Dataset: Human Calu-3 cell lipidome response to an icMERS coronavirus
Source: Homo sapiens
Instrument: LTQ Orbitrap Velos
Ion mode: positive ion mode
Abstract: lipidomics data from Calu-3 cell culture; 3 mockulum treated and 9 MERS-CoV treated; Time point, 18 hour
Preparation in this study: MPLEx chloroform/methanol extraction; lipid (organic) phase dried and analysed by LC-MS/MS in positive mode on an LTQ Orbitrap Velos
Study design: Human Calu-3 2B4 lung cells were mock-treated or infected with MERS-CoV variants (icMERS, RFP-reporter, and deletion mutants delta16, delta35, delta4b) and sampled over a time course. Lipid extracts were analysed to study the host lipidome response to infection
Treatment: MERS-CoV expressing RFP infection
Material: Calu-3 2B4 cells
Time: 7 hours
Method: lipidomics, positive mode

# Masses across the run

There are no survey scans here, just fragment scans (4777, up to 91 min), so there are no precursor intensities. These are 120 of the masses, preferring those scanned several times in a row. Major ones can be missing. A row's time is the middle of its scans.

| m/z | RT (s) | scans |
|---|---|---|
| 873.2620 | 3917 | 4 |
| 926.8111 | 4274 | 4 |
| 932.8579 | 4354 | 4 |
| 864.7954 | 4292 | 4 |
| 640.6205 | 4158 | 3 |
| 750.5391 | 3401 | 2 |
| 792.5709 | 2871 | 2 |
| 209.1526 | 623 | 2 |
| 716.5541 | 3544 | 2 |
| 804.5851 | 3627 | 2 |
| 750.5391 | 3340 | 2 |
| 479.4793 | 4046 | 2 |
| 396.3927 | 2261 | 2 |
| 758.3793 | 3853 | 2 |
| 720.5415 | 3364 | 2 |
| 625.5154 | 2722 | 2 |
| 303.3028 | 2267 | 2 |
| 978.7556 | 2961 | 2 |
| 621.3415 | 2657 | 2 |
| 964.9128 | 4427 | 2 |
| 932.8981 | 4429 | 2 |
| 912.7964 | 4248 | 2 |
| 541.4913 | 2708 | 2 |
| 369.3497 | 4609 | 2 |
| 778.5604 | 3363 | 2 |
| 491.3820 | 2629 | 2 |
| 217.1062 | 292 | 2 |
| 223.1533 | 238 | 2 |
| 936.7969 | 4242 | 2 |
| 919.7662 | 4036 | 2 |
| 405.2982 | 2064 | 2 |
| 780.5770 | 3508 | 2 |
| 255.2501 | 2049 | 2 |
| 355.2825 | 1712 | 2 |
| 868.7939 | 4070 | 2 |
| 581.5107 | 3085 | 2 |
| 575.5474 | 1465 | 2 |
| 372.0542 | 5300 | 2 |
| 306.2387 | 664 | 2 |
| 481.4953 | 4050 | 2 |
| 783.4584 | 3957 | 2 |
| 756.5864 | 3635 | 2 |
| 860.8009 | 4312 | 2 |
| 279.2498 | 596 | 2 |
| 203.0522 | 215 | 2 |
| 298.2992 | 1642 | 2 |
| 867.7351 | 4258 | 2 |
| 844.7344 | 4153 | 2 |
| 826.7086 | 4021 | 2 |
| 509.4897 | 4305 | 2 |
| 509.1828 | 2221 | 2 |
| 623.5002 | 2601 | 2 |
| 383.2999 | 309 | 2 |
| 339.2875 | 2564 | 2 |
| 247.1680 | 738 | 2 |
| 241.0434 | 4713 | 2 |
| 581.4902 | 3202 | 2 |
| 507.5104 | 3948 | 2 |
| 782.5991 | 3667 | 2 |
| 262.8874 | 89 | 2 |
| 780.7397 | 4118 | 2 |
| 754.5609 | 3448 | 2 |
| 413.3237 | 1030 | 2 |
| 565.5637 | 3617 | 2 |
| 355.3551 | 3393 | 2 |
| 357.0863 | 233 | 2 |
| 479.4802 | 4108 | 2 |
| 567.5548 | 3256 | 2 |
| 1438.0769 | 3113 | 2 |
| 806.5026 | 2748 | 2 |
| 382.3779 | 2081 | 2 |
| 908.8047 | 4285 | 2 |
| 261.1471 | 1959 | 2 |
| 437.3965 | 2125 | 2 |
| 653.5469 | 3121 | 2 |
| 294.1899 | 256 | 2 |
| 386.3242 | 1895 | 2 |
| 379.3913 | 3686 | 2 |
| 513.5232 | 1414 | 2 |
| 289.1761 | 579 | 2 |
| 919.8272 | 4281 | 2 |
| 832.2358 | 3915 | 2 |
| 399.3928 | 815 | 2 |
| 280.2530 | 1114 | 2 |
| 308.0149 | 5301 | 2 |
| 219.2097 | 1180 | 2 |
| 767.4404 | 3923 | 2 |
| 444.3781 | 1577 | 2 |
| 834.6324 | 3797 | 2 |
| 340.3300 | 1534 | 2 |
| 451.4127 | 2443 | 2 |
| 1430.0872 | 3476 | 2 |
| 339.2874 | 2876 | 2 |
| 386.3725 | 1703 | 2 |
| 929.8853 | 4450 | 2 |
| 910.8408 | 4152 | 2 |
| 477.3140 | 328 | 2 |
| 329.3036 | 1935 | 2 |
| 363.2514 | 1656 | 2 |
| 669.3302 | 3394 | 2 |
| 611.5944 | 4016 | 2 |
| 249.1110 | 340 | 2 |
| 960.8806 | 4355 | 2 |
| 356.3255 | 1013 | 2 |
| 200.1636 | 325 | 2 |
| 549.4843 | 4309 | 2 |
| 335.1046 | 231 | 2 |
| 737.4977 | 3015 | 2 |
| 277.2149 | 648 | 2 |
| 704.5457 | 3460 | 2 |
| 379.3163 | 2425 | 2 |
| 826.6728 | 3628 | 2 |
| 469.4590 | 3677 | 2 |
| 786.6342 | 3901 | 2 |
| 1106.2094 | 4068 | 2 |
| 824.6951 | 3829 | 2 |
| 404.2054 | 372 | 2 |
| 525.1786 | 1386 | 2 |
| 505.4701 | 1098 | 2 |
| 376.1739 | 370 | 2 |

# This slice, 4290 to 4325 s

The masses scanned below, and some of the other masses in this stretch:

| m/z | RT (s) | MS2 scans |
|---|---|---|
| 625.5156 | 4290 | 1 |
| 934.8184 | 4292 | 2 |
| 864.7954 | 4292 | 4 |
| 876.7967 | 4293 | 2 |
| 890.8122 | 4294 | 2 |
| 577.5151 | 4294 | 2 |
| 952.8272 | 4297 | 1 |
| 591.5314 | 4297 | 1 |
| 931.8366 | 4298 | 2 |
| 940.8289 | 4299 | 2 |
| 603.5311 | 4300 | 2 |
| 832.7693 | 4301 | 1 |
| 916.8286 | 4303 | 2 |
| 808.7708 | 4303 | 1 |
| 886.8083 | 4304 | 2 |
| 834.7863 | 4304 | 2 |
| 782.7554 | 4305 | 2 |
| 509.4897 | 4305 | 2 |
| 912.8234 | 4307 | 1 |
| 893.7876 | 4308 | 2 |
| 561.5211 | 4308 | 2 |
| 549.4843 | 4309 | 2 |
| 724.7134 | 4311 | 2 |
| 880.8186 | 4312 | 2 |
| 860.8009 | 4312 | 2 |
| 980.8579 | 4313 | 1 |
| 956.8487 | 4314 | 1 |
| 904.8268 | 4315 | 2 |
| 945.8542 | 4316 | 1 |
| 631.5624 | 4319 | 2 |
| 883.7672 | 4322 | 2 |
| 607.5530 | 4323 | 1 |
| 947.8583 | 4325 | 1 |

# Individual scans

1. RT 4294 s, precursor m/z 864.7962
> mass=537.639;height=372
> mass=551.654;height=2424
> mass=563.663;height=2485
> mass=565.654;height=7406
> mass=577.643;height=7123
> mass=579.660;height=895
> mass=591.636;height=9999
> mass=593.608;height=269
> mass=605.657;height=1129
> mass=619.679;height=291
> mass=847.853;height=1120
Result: Ion formula probably C54H106NO6+. A better scan would help confirm this.

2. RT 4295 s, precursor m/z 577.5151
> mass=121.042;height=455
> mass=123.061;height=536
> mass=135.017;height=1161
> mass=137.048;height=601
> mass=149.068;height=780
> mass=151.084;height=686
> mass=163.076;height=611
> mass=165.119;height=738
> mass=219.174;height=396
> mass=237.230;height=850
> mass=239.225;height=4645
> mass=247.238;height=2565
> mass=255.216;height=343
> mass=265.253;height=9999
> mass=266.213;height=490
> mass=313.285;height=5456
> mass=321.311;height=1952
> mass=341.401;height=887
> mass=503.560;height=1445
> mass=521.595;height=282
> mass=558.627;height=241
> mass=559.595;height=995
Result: Ion formula probably C37H69O4+.

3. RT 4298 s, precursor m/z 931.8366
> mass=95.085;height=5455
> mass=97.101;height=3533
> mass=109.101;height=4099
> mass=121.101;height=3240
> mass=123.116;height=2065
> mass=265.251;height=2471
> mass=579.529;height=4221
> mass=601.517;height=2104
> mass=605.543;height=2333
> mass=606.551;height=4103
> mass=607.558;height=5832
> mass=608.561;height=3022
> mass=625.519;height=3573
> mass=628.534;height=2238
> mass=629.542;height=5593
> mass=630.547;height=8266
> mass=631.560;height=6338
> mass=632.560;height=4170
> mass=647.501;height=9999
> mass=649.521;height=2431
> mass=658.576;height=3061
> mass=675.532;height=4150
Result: Ion formula probably C58H111N2O6+. This ion alone may not settle the call. Confidence 0.57.
Annotated peaks: m/z 95.085 C7H11+ | m/z 97.101 C7H13+ | m/z 109.101 C8H13+ | m/z 121.101 C9H13+ | m/z 123.116 C9H15+ | m/z 601.517 C39H69O4+ | m/z 608.561 C38H74NO4+ | m/z 630.547 C40H72NO4+ | m/z 631.560 C36H75N2O6+ | m/z 632.560 C40H74NO4+ | m/z 658.576 C42H76NO4+

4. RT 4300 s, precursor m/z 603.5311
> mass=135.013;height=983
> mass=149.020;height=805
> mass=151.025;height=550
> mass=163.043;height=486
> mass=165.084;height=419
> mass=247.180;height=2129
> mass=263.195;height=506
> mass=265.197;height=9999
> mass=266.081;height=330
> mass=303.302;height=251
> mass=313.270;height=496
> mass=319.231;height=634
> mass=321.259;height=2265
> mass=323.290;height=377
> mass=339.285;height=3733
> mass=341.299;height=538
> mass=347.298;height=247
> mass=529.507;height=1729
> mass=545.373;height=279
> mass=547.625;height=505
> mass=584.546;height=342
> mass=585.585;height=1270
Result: Ion formula probably C39H71O4+.

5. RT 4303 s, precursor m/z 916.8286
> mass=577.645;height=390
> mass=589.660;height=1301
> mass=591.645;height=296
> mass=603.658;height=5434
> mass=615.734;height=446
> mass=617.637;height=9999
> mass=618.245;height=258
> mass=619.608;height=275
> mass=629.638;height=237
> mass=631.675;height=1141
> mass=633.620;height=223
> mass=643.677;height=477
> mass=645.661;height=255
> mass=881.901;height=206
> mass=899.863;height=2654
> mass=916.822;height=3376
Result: Ion formula probably C58H110NO6+. A better scan would help confirm this.

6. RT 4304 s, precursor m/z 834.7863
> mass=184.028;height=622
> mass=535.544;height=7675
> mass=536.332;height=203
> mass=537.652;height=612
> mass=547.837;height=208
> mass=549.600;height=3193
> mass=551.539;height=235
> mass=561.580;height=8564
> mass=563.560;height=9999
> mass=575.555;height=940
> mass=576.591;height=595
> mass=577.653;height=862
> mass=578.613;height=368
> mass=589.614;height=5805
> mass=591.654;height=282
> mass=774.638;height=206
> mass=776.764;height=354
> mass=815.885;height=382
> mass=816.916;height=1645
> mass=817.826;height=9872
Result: Ion formula probably C53H104NO5+.

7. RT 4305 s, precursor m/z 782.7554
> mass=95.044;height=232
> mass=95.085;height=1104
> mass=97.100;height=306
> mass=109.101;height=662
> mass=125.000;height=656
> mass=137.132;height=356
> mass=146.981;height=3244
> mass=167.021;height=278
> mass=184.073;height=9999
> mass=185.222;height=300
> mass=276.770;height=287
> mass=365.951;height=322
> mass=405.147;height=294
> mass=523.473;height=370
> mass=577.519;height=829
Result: By mass alone: 109.101 C8H13+, 95.085 C7H11+. No formula scored well. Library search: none.

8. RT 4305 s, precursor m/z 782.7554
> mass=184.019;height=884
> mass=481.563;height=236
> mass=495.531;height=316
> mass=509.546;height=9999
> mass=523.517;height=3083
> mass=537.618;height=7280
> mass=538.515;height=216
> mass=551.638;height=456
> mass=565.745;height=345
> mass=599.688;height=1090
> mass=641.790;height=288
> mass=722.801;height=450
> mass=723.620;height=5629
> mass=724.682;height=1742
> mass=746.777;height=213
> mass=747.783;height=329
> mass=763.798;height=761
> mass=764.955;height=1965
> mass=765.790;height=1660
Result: Ion formula probably C49H100NO5+.

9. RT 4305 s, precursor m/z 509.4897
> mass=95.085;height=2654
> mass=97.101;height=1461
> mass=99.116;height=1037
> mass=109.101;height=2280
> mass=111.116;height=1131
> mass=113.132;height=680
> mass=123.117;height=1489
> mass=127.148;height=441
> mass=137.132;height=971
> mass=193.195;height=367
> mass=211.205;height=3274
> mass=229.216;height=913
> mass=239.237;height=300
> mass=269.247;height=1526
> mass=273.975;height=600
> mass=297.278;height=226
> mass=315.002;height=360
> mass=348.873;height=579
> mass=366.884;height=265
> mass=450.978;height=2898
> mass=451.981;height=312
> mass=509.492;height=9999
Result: Ion formula probably C33H65O3+. A better scan would help confirm this. Confidence 0.80.
Annotated peaks: m/z 95.085 C7H11+ | m/z 97.101 C7H13+ | m/z 99.116 C7H15+ | m/z 109.101 C8H13+ | m/z 111.116 C8H15+ | m/z 113.132 C8H17+ | m/z 123.117 C9H15+ | m/z 127.148 C9H19+ | m/z 137.132 C10H17+ | m/z 193.195 C14H25+ | m/z 211.205 C14H27O+ | m/z 229.216 C14H29O2+ | m/z 239.237 C16H31O+ | m/z 269.247 C17H33O2+ | m/z 297.278 C19H37O2+ | m/z 509.492 C33H65O3+ precursor

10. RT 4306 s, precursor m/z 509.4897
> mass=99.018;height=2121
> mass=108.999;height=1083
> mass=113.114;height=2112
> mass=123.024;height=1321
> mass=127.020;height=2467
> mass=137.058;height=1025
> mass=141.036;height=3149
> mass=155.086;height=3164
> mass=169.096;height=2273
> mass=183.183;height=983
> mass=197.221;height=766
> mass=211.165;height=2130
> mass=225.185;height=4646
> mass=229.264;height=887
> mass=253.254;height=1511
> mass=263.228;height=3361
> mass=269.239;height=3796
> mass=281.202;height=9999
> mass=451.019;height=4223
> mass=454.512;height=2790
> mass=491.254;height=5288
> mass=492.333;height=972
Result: Ion formula probably C33H65O3+. A better scan would help confirm this. Some main peaks are unassigned, so the spectrum may be mixed.

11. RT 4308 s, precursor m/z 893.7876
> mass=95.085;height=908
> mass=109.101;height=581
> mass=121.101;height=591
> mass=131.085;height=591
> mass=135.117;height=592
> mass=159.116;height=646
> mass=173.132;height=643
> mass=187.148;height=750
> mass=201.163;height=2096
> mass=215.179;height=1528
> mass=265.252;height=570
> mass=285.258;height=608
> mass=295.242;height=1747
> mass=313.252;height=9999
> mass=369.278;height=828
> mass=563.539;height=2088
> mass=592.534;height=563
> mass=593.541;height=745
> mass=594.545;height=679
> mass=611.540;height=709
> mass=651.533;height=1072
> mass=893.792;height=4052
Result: By mass alone: 173.132 C13H17+, 159.116 C12H15+, 135.117 C10H15+, 131.085 C10H11+, 121.101 C9H13+, 109.101 C8H13+, 95.085 C7H11+. No formula scored well. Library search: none.

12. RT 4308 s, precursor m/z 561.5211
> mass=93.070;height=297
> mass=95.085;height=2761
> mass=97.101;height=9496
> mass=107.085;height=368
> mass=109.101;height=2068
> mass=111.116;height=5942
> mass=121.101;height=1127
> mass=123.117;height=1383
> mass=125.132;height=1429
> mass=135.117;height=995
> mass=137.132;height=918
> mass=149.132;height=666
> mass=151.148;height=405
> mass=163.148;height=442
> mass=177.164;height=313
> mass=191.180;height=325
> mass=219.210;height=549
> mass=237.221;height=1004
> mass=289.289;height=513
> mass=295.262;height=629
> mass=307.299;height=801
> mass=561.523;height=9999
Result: Ranked ion formulas (unconfirmed): C37H69O3+, score 0.90. Assuming C37H69O3+: peaks explained: 307.299 C21H39O+, 295.262 C19H35O2+, 289.289 C21H37+, 237.221 C16H29O+, 219.210 C16H27+, 163.148 C12H19+, 151.148 C11H19+, 149.132 C11H17+, 137.132 C10H17+, 135.117 C10H15+, 125.132 C9H17+, 123.117 C9H15+, 121.101 C9H13+, 111.116 C8H15+, 109.101 C8H13+, 97.101 C7H13+, 95.085 C7H11+. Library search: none.

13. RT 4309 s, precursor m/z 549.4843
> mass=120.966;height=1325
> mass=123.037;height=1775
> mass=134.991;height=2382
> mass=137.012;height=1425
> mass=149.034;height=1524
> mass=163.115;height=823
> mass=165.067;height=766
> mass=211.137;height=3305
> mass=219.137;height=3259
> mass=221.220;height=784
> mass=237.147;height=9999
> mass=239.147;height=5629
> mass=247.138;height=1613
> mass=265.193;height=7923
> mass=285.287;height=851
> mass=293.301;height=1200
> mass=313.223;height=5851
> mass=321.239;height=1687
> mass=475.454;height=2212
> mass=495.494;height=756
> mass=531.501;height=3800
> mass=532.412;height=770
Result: Ion formula C35H65O4+; adduct and structure open. A better scan would help confirm this.

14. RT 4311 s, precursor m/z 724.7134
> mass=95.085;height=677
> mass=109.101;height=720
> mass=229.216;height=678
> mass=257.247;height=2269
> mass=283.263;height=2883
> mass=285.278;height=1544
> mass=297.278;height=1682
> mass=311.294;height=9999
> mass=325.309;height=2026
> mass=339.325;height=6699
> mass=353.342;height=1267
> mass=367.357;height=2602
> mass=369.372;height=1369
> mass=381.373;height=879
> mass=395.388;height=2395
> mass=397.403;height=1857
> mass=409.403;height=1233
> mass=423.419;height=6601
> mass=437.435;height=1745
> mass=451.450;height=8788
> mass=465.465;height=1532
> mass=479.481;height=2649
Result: Tentatively 2-hexadecanoyloxytetradecyl hexadecanoate, CCCCCCCCCCCCCCCC(=O)OCC(CCCCCCCCCCCC)OC(=O)CCCCCCCCCCCCCCC or a related isomer (C46H90O4, [M+NH4]+). Confidence 0.51.
Annotated peaks: m/z 95.085 C7H11+ | m/z 109.101 C8H13+ | m/z 229.216 C14H29O2+ | m/z 257.247 C16H33O2+ | m/z 283.263 C18H35O2+ | m/z 285.278 C18H37O2+ | m/z 297.278 C19H37O2+ | m/z 311.294 C20H39O2+ | m/z 325.309 C21H41O2+ | m/z 339.325 C22H43O2+ | m/z 353.342 C23H45O2+ | m/z 367.357 C24H47O2+ | m/z 369.372 C24H49O2+ | m/z 381.373 C25H49O2+ | m/z 395.388 C26H51O2+ | m/z 397.403 C26H53O2+ | m/z 409.403 C27H53O2+ | m/z 423.419 C28H55O2+ | m/z 437.435 C29H57O2+ | m/z 451.450 C30H59O2+ | m/z 465.465 C31H61O2+ | m/z 479.481 C32H63O2+

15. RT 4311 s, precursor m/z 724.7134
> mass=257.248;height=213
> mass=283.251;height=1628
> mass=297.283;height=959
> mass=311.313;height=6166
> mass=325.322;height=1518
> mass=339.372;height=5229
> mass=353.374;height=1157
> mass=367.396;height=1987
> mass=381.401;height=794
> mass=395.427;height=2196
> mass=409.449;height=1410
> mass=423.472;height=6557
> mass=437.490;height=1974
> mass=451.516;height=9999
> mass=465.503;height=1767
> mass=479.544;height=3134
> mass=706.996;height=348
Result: Ion formula probably C46H94NO4+. A better scan would help confirm this. Some main peaks are unassigned, so the spectrum may be mixed.

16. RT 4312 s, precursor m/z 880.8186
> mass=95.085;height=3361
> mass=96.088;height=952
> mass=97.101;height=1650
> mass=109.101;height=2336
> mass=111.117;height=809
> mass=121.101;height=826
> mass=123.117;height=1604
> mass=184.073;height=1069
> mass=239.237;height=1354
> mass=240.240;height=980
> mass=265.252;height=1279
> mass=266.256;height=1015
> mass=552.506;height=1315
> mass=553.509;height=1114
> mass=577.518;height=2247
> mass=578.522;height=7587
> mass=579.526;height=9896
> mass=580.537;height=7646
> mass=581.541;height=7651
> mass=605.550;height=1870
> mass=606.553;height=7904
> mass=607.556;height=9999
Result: Ion formula probably C55H108NO6+. What was isolated is the M+2 isotope of that ion.

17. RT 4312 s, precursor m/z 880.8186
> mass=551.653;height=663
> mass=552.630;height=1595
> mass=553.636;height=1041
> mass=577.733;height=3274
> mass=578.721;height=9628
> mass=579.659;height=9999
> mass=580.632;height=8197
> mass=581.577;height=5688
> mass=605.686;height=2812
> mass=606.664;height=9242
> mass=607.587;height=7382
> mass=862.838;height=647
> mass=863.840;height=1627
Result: Ion formula probably C55H108NO6+. What was isolated is the M+2 isotope of that ion.

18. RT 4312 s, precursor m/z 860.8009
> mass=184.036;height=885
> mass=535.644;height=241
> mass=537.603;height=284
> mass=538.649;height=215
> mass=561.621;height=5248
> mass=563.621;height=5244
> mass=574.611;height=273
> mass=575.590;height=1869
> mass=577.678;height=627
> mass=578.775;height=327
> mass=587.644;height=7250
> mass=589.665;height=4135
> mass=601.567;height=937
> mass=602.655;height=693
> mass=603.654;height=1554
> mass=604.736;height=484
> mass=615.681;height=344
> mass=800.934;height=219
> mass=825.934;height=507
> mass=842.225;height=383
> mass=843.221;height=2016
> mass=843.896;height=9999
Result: Ion formula probably C55H106NO5+. A better scan would help confirm this.

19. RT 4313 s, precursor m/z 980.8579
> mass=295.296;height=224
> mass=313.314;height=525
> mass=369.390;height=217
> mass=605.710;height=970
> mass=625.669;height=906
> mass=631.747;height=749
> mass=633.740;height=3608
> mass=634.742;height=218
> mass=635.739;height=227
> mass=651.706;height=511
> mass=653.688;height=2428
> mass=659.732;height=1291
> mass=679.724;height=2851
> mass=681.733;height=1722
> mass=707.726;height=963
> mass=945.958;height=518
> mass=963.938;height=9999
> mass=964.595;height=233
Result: Ion formula probably C63H114NO6+.

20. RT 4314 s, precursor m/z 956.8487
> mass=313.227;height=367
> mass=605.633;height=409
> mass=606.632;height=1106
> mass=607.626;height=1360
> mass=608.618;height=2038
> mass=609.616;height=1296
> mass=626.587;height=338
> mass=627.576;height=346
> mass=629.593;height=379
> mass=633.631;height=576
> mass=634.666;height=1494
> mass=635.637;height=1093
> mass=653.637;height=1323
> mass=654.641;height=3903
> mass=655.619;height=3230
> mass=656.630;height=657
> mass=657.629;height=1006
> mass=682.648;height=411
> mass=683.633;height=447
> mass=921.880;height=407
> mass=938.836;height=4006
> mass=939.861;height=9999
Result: Ion formula probably C61H112NO6+. What was isolated is the M+2 isotope of that ion.

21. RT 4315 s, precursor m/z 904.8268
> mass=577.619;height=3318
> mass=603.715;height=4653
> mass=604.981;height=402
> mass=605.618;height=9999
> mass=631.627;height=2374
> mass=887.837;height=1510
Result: Ion formula C57H110NO6+; adduct and structure open. A better scan would help confirm this.

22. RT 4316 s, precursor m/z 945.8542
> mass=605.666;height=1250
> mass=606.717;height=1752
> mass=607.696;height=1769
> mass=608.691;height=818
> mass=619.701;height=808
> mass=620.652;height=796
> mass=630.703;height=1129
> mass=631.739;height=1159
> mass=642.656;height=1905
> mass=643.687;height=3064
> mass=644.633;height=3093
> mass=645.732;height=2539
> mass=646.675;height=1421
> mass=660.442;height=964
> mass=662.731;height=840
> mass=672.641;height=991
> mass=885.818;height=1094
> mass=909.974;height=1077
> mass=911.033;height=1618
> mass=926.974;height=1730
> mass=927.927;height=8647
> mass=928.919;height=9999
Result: Ion formula C59H113N2O6+; adduct and structure open. This ion alone may not settle the call.

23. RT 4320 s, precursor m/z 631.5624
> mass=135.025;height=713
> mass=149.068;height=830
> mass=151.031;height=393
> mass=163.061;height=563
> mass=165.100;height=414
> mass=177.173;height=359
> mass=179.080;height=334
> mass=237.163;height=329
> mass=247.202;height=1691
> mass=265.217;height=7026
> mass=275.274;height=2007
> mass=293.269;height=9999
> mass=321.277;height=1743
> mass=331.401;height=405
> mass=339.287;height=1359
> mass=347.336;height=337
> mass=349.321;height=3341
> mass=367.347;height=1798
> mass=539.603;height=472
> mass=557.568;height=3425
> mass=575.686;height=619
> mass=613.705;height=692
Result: Ion formula probably C41H75O4+. A better scan would help confirm this.

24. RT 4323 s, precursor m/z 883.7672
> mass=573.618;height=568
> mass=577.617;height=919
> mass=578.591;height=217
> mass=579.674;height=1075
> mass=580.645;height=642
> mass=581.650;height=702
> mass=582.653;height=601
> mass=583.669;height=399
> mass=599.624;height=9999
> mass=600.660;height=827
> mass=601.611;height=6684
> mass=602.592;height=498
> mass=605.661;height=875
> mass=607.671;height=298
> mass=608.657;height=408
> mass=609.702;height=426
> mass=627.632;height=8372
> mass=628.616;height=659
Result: Ion formula C55H104NaO6+; adduct and structure open. A better scan would help confirm this.

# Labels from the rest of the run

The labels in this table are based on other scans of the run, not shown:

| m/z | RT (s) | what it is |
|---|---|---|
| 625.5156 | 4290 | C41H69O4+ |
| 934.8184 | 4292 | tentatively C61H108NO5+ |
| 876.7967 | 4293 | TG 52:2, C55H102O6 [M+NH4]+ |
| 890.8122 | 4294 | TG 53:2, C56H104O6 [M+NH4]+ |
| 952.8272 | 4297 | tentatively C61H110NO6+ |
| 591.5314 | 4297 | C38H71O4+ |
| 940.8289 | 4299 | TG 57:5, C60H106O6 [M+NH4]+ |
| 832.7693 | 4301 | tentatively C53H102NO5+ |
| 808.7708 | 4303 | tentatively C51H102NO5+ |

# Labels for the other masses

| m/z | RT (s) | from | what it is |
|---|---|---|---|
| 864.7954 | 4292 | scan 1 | tentatively C54H106NO6+ |
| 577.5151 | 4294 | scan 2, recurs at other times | tentatively C37H69O4+ (perhaps background, or a peak's tail) |
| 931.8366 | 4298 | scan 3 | tentatively C58H111N2O6+ |
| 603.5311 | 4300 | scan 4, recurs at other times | tentatively C39H71O4+ (perhaps background, or a peak's tail) |
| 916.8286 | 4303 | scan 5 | tentatively C58H110NO6+ |
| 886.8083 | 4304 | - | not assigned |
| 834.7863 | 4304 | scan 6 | tentatively C53H104NO5+ |
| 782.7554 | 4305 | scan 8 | tentatively C49H100NO5+ |
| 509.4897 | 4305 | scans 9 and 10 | tentatively C33H65O3+ |
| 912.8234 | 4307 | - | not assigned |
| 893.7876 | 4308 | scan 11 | not assigned |
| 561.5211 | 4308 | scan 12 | not assigned |
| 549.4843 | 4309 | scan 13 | probably C35H65O4+ |
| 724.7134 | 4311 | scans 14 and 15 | tentatively 2-hexadecanoyloxytetradecyl hexadecanoate or an isomer, C46H90O4 [M+NH4]+ |
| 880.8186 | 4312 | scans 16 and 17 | perhaps an isotope peak of C55H108NO6+ |
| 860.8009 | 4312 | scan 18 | tentatively C55H106NO5+ |
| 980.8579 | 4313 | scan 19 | tentatively C63H114NO6+ |
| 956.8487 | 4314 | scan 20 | perhaps an isotope peak of C61H112NO6+ |
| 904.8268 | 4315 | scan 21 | probably C57H110NO6+ |
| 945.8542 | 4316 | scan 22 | probably C59H113N2O6+ |
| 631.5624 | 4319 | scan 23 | tentatively C41H75O4+ |
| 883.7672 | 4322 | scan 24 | probably C55H104NaO6+ |
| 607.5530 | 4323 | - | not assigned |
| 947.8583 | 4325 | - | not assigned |